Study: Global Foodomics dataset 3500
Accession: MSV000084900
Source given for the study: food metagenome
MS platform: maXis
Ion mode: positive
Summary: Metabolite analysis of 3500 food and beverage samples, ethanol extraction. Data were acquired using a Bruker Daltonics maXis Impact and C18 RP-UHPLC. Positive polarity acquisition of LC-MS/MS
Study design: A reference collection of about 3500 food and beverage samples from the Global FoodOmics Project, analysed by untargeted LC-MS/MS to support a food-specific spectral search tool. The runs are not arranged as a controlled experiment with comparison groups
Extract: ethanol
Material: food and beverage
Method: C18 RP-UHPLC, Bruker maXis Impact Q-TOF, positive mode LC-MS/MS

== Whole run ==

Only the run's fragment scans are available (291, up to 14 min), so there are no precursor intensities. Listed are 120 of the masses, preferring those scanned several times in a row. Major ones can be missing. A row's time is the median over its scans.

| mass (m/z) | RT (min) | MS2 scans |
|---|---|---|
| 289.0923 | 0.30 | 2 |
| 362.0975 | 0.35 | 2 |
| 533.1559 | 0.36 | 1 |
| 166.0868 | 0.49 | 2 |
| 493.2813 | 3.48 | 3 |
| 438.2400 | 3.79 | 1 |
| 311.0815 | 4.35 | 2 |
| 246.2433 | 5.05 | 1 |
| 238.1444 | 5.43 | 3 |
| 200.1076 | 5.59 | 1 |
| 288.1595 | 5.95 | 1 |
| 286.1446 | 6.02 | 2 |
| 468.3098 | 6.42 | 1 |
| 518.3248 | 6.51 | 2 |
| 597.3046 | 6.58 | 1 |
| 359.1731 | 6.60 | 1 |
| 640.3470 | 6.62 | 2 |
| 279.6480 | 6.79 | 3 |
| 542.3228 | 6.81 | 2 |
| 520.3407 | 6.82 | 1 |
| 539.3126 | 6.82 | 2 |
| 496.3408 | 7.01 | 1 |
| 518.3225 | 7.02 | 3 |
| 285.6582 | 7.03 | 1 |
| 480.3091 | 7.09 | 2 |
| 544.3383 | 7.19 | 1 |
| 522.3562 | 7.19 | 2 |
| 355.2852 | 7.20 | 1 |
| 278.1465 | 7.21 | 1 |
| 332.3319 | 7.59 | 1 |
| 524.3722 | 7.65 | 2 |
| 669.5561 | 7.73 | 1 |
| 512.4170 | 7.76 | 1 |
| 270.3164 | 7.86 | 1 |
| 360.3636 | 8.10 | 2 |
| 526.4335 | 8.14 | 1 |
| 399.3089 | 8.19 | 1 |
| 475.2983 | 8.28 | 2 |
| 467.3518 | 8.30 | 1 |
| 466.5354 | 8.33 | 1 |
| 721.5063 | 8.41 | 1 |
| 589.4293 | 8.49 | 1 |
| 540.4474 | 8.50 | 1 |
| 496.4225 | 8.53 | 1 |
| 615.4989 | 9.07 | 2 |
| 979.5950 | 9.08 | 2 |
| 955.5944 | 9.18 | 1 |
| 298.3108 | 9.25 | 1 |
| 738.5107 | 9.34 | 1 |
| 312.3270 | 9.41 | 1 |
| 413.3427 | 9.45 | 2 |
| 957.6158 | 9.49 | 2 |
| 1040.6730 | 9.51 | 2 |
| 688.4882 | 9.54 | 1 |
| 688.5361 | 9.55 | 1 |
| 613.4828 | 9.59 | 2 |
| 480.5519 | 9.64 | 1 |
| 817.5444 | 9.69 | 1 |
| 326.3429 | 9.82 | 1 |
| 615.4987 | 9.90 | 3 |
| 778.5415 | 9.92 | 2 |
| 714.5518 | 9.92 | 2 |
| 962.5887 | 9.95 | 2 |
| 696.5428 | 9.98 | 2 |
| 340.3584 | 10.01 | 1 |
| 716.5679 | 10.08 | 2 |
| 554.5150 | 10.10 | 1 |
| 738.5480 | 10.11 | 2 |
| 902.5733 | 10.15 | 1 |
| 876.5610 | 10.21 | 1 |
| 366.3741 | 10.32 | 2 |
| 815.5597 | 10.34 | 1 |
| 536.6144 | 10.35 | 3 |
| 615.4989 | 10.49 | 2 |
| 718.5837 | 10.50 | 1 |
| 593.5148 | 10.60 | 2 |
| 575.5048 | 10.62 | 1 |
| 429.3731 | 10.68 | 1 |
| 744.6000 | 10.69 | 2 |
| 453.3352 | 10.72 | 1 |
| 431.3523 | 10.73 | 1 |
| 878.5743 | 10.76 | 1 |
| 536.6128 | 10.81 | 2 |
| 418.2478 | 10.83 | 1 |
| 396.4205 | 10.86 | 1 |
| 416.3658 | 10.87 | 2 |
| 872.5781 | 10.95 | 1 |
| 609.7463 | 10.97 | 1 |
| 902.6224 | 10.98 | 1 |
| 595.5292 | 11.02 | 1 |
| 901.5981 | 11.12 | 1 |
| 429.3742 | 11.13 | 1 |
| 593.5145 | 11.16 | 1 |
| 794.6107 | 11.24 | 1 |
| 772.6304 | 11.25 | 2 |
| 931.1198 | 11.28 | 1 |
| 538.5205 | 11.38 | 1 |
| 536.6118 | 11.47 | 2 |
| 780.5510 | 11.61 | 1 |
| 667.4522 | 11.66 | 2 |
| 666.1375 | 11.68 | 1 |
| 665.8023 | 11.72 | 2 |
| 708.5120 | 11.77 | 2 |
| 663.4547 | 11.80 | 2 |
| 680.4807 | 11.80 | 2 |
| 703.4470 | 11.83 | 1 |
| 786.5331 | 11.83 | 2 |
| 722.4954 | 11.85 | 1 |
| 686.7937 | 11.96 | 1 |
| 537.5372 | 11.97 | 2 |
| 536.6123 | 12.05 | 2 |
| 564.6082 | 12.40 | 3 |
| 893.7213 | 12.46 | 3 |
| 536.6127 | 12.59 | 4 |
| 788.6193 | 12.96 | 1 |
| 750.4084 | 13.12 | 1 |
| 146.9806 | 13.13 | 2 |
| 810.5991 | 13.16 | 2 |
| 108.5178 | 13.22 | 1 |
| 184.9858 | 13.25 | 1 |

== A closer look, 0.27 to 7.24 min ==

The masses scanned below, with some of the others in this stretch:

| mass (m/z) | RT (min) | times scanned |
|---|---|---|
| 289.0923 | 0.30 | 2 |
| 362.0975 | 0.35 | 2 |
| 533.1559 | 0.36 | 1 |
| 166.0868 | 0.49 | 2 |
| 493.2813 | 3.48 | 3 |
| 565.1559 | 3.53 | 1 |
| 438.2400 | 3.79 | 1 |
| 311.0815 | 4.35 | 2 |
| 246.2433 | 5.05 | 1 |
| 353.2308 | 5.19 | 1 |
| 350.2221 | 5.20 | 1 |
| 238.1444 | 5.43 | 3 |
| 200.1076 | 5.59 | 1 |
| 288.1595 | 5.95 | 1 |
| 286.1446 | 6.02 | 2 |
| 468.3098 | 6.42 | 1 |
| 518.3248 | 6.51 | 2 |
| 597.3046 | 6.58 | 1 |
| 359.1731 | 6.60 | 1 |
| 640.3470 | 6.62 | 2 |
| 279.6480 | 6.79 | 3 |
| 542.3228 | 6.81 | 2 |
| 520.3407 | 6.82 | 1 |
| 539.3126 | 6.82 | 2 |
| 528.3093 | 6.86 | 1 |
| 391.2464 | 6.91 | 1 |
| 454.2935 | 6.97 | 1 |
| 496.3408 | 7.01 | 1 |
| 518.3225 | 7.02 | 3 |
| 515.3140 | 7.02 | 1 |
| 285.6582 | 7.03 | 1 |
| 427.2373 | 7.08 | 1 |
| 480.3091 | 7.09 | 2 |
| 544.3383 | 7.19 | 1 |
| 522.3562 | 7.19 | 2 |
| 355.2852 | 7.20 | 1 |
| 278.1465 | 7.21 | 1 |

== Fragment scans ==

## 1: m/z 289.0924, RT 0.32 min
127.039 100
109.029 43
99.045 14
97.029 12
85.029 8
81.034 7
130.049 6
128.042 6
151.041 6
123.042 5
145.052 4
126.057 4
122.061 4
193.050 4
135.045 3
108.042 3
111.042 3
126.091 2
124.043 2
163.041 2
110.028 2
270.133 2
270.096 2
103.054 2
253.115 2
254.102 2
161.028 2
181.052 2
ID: Composition C12H17O8+; not identified further.
Fragment ions:
127.039 C6H7O3+
109.029 C6H5O2+
99.045 C5H7O2+
97.029 C5H5O2+
85.029 C4H5O2+
81.034 C5H5O+

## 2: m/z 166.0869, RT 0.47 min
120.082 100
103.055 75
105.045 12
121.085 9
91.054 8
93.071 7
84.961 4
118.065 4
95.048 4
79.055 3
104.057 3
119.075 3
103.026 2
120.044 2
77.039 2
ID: Neutral formula C9H11NO2 ([M+H]+); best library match Phenylalanine, SMILES NC(Cc1ccccc1)C(=O)O.
Fragment ions:
120.082 C8H10N+ phenylalanine immonium
118.065 C8H8N+ loss of CH4O2
103.055 C8H7+ loss of CH5NO2
93.071 C7H9+ from *Cc1ccccc1
91.054 C7H7+ benzyl/tropylium
79.055 C6H7+ from *c1ccccc1

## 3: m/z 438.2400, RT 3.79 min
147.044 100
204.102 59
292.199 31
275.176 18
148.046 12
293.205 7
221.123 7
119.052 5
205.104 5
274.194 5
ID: [M+H]+, C25H31N3O4, O=C(C=Cc1ccc(O)cc1)NCCCCNCCCNC(=O)C=Cc1ccc(O)cc1, Dicoumaroyl Spermidine [level 2]. Belongs to Benzene and substituted derivatives.
Fragment ions:
275.176 C16H23N2O2+
204.102 C12H14NO2+ from *CCCNC(=O)C=Cc1ccc(O)cc1
147.044 C9H7O2+ coumaroyl acylium

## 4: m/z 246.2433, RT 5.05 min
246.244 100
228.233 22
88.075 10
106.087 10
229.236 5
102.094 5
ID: Composition C14H32NO2+; not identified further. Class: Fatty Acyls.
Fragment ions:
246.244 C14H32NO2+ precursor
228.233 C14H30NO+ loss of H2O

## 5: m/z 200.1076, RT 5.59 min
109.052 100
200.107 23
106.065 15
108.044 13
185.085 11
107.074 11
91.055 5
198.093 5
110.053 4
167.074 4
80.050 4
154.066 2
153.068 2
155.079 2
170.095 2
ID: C13H14NO+; most likely C13H13NO as [M+H]+. No structure assigned.
Fragment ions:
200.107 C13H14NO+ precursor
185.085 C12H11NO+•
109.052 C6H7NO+•
108.044 C6H6NO+ loss of C7H8
107.074 C7H9N+•
106.065 C7H8N+ loss of C6H6O
91.055 C7H7+

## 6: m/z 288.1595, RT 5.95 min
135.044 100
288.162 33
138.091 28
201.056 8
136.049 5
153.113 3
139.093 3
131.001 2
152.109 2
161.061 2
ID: Putatively Piperanine (C17H21NO3, [M+H]+): O=C(C=CCCc1ccc2c(c1)OCO2)N1CCCCC1. Belongs to Benzodioxoles.
Fragment ions:
288.162 C17H22NO3+ precursor
161.061 C10H9O2+
138.091 C8H12NO+ from *C=CC(=O)N1CCCCC1
135.044 C8H7O2+ methylenedioxybenzyl or methoxybenzoyl

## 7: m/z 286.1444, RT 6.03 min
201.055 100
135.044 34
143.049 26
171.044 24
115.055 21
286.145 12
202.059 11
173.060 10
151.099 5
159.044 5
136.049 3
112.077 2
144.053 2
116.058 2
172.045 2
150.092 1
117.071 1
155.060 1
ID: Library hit: Piperine; C17H19NO3; [M+H]+; O=C(C=CC=Cc1ccc2c(c1)OCO2)N1CCCCC1. No standard was run, so an isomer is possible.
Fragment ions:
286.145 C17H20NO3+ precursor
201.055 C12H9O3+ from *C(=O)C=CC=Cc1ccc2c(c1)OCO2
173.060 C11H9O2+ from *C=CC=Cc1ccc2c(c1)OCO2
171.044 C11H7O2+
159.044 C10H7O2+
150.092 C9H12NO+
143.049 C10H7O+
135.044 C8H7O2+
117.071 C9H9+
115.055 C9H7+
112.077 C6H10NO+ from *C(=O)N1CCCCC1

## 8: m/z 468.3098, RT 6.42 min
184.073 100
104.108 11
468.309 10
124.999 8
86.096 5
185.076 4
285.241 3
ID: lysophosphatidylcholine; LPC 14:0; C22H46NO7P; [M+H]+.
Fragment ions:
468.309 C22H47NO7P+ precursor
184.073 C5H15NO4P+
124.999 C2H6O4P+
104.108 C5H14NO+

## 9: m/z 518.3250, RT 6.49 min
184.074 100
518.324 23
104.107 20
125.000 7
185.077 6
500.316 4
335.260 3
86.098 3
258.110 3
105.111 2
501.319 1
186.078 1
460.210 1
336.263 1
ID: [M+H]+ of LPC 18:3, C26H48NO7P (rule-based lipid annotation).
Fragment ions:
518.324 C26H49NO7P+ precursor
500.316 C26H47NO6P+ loss of H2O
184.074 C5H15NO4P+
125.000 C2H6O4P+
104.107 C5H14NO+

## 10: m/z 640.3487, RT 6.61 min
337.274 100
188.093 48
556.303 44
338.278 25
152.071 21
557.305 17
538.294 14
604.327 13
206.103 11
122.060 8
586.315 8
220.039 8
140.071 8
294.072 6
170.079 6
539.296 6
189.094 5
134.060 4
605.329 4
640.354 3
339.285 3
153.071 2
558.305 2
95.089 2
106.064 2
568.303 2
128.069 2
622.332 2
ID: C29H55NO12P+; most likely C29H54NO12P as [M+H]+. No structure assigned.
Fragment ions:
640.354 C29H55NO12P+ precursor
604.327 C29H51NO10P+ loss of 2 H2O
586.315 C29H49NO9P+ loss of 3 H2O
556.303 C28H47NO8P+
538.294 C28H45NO7P+
337.274 C21H37O3+
206.103 C8H16NO5+
188.093 C8H14NO4+
152.071 C8H10NO2+
140.071 C7H10NO2+
134.060 C8H8NO+
122.060 C7H8NO+
Ranked candidates for C29H54NO12P [M+H]+:
0.44 CCCCCC=CCC=CCCCCCCCC(=O)OCC(O)COP(=O)(O)OCCNCC1(O)OCC(O)C(O)C1O
0.27 CCCCCC=CCC=CCCCCCCCC(=O)OC(CO)COP(=O)(O)OCCNCC1(O)OCC(O)C(O)C1O
0.06 Hexosyl LPE 18:2, CCCCCC=CCC=CCCCCCCCC(=O)OC(CO)COP(=O)(O)OCCNC1OC(CO)C(O)C(O)C1O
0.23 not listed

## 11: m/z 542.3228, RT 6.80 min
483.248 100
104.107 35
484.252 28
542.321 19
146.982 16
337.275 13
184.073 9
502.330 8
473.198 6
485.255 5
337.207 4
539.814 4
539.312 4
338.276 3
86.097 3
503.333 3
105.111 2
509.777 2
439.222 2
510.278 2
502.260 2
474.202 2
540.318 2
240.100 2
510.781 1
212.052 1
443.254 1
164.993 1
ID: C26H50NNaO7P+; most likely C26H50NO7P as [M+Na]+. No structure assigned. Class: Glycerophospholipids.
Fragment ions:
483.248 C23H41NaO7P+ loss of C3H9N
337.275 C21H37O3+
146.982 C2H5NaO4P+
104.107 C5H14NO+

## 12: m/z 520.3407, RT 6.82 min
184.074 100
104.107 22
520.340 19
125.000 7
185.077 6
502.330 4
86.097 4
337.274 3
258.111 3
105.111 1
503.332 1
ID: Comes out with scan 11, and together they fit one molecule, C26H50NO7P, as [M+Na]+ there and [M+H]+ here. Lipid: LPC 18:2 (C26H50NO7P, [M+H]+).
Fragment ions:
520.340 C26H51NO7P+ precursor
502.330 C26H49NO6P+ loss of H2O
184.074 C5H15NO4P+
125.000 C2H6O4P+
104.107 C5H14NO+

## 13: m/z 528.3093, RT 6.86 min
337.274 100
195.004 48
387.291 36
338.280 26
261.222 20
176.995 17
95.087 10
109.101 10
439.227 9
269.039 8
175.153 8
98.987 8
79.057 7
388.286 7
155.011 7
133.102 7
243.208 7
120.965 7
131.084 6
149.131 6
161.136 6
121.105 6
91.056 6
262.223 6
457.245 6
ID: Level 3: LPE 22:5 | C27H46NO7P | [M+H]+.
Fragment ions:
439.227 C23H36O6P+ loss of C4H11NO
388.286 C24H38NO3+
387.291 C25H39O3+
337.274 C21H37O3+
261.222 C18H29O+
176.995 C5H6O5P+
155.011 C3H8O5P+
133.102 C10H13+
109.101 C8H13+
95.087 C7H11+

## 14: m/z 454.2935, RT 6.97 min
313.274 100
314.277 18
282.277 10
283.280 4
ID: Composition C21H45NO7P+; not identified further. Class: Glycerophospholipids.
Fragment ions:
313.274 C19H37O3+

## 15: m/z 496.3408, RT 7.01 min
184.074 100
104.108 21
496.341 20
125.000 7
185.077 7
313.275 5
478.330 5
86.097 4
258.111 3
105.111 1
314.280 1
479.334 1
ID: Level 3: LPC 16:0 | C24H50NO7P | [M+H]+.
Fragment ions:
496.341 C24H51NO7P+ precursor
478.330 C24H49NO6P+ loss of H2O
313.275 C19H37O3+
184.074 C5H15NO4P+
125.000 C2H6O4P+
104.108 C5H14NO+

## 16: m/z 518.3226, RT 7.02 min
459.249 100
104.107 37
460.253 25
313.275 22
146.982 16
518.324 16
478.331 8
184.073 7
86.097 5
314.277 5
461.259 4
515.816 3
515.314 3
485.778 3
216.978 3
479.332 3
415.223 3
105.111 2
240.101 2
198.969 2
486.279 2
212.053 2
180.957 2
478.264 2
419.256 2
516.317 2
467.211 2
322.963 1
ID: Elutes with scan 15, and the two masses fit one molecule, C24H50NO7P, as [M+H]+ there and [M+Na]+ here. Level 3: C24H50NO7P | [M+Na]+ | LPC 16:0 or isomer.
Fragment ions:
459.249 C21H41NaO7P+ loss of C3H9N
415.223 C19H37NaO6P+
313.275 C19H37O3+
146.982 C2H5NaO4P+
104.107 C5H14NO+
86.097 C5H12N+

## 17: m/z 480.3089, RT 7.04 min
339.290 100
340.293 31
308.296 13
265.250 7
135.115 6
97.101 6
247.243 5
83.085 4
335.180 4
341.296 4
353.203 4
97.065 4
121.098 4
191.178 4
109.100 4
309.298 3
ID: Fragments are those of a lysophosphatidylethanolamine. Mass fits LPE 18:1, C23H46NO7P, as [M+H]+.
Fragment ions:
339.290 C21H39O3+
308.296 C20H38NO+
247.243 C18H31+
97.101 C7H13+

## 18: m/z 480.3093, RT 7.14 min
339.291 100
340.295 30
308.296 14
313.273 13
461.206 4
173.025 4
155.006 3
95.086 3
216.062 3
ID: lysophosphatidylethanolamine; LPE 18:1; C23H46NO7P; [M+H]+. The chain is known only by its carbons and double bonds.
Fragment ions:
339.291 C21H39O3+
308.296 C20H38NO+

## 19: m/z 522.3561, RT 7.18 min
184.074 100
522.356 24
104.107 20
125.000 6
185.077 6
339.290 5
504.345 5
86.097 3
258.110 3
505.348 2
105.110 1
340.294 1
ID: Lipid: LPC 18:1 (C26H52NO7P, [M+H]+). Double-bond position and branching are not determined.
Fragment ions:
522.356 C26H53NO7P+ precursor
504.345 C26H51NO6P+ loss of H2O
339.290 C21H39O3+
184.074 C5H15NO4P+
125.000 C2H6O4P+
104.107 C5H14NO+

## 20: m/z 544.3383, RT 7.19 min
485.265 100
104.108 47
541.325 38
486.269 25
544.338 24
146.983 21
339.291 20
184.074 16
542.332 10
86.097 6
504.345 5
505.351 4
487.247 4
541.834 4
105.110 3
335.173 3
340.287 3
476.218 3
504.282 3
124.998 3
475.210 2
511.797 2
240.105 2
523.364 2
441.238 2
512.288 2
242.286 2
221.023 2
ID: Comes out with scan 19, and the two masses fit one molecule, C26H52NO7P, as [M+H]+ there and [M+Na]+ here. That would make the ion C26H52NNaO7P+.
Fragment ions:
485.265 C23H43NaO7P+ loss of C3H9N
339.291 C21H39O3+
146.983 C2H5NaO4P+
104.108 C5H14NO+
86.097 C5H12N+

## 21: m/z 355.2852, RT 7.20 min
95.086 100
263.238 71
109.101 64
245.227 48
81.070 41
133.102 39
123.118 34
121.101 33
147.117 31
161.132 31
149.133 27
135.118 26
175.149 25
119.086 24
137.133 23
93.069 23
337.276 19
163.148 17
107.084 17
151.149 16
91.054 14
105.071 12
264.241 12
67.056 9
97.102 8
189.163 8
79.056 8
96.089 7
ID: Composition C21H39O4+; not identified further. Possibly formed in the source.
Fragment ions:
263.238 C18H31O+ loss of C3H8O3
245.227 C18H29+
175.149 C13H19+
163.148 C12H19+
161.132 C12H17+
151.149 C11H19+
149.133 C11H17+
147.117 C11H15+
137.133 C10H17+
135.118 C10H15+
133.102 C10H13+
123.118 C9H15+
121.101 C9H13+
119.086 C9H11+
109.101 C8H13+
105.071 C8H9+
97.102 C7H13+
95.086 C7H11+
91.054 C7H7+
81.070 C6H9+

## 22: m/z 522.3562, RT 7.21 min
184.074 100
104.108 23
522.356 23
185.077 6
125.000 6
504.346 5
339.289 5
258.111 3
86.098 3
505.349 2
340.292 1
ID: Fragments are those of a lysophosphatidylcholine. Mass fits LPC 18:1, C26H52NO7P, as [M+H]+.
Fragment ions:
522.356 C26H53NO7P+ precursor
504.346 C26H51NO6P+ loss of H2O
339.289 C21H39O3+
184.074 C5H15NO4P+
125.000 C2H6O4P+
104.108 C5H14NO+

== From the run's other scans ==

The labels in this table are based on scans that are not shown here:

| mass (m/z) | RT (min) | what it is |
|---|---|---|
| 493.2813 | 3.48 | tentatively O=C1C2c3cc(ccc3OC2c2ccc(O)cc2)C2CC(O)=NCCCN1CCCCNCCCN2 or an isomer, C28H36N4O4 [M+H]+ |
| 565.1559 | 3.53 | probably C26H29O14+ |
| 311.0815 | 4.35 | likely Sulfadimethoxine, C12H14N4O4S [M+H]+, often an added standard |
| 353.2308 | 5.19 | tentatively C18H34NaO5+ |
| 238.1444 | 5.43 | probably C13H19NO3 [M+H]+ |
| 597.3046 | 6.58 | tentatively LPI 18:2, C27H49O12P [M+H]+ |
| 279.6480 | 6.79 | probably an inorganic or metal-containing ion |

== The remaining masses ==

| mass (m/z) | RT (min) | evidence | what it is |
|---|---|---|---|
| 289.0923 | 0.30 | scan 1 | C12H17O8+ |
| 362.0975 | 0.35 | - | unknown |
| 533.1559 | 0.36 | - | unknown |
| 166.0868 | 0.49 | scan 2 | putatively Phenylalanine, C9H11NO2 [M+H]+ |
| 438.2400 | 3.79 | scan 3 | putatively Dicoumaroyl Spermidine, C25H31N3O4 [M+H]+ |
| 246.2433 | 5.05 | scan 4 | C14H32NO2+ |
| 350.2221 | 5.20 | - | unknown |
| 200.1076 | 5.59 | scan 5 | probably C13H13NO [M+H]+ |
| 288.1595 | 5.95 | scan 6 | putatively Piperanine, C17H21NO3 [M+H]+ |
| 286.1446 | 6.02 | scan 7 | putatively Piperine, C17H19NO3 [M+H]+ |
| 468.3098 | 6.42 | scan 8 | LPC 14:0, C22H46NO7P [M+H]+ |
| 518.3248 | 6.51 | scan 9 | LPC 18:3, C26H48NO7P [M+H]+ |
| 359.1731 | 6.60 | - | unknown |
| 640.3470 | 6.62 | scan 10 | probably C29H54NO12P [M+H]+ |
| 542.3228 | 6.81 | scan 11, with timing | probably [M+Na]+ of the molecule that gives 520.3407 (LPC 18:2) |
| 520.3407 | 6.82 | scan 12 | LPC 18:2, C26H50NO7P [M+H]+ |
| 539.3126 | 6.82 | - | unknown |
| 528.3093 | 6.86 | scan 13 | LPE 22:5, C27H46NO7P [M+H]+ |
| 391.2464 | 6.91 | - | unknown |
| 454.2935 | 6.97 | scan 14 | C21H45NO7P+ |
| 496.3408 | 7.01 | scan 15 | LPC 16:0, C24H50NO7P [M+H]+ |
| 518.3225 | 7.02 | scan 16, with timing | probably [M+Na]+ of the molecule that gives 496.3408 (LPC 16:0) |
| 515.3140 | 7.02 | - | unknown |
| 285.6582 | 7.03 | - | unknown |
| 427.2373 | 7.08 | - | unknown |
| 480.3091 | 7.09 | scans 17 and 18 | LPE 18:1, C23H46NO7P [M+H]+ |
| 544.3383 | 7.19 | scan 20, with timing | probably [M+Na]+ of the molecule that gives 522.3562 (LPC 18:1) |
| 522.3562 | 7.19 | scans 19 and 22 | LPC 18:1, C26H52NO7P [M+H]+ |
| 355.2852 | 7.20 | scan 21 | C21H39O4+ |
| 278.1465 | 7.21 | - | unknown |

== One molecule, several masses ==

- At 6.82 min, 2 masses probably come from one molecule, LPC 18:2 (C26H50NO7P): 520.3407 [M+H]+ and 542.3228 [M+Na]+.
- At 7.01 min, 2 masses probably come from one molecule, LPC 16:0 (C24H50NO7P): 496.3408 [M+H]+ and 518.3225 [M+Na]+.
- At 7.19 min, 2 masses probably come from one molecule, LPC 18:1 (C26H52NO7P): 522.3562 [M+H]+ and 544.3383 [M+Na]+.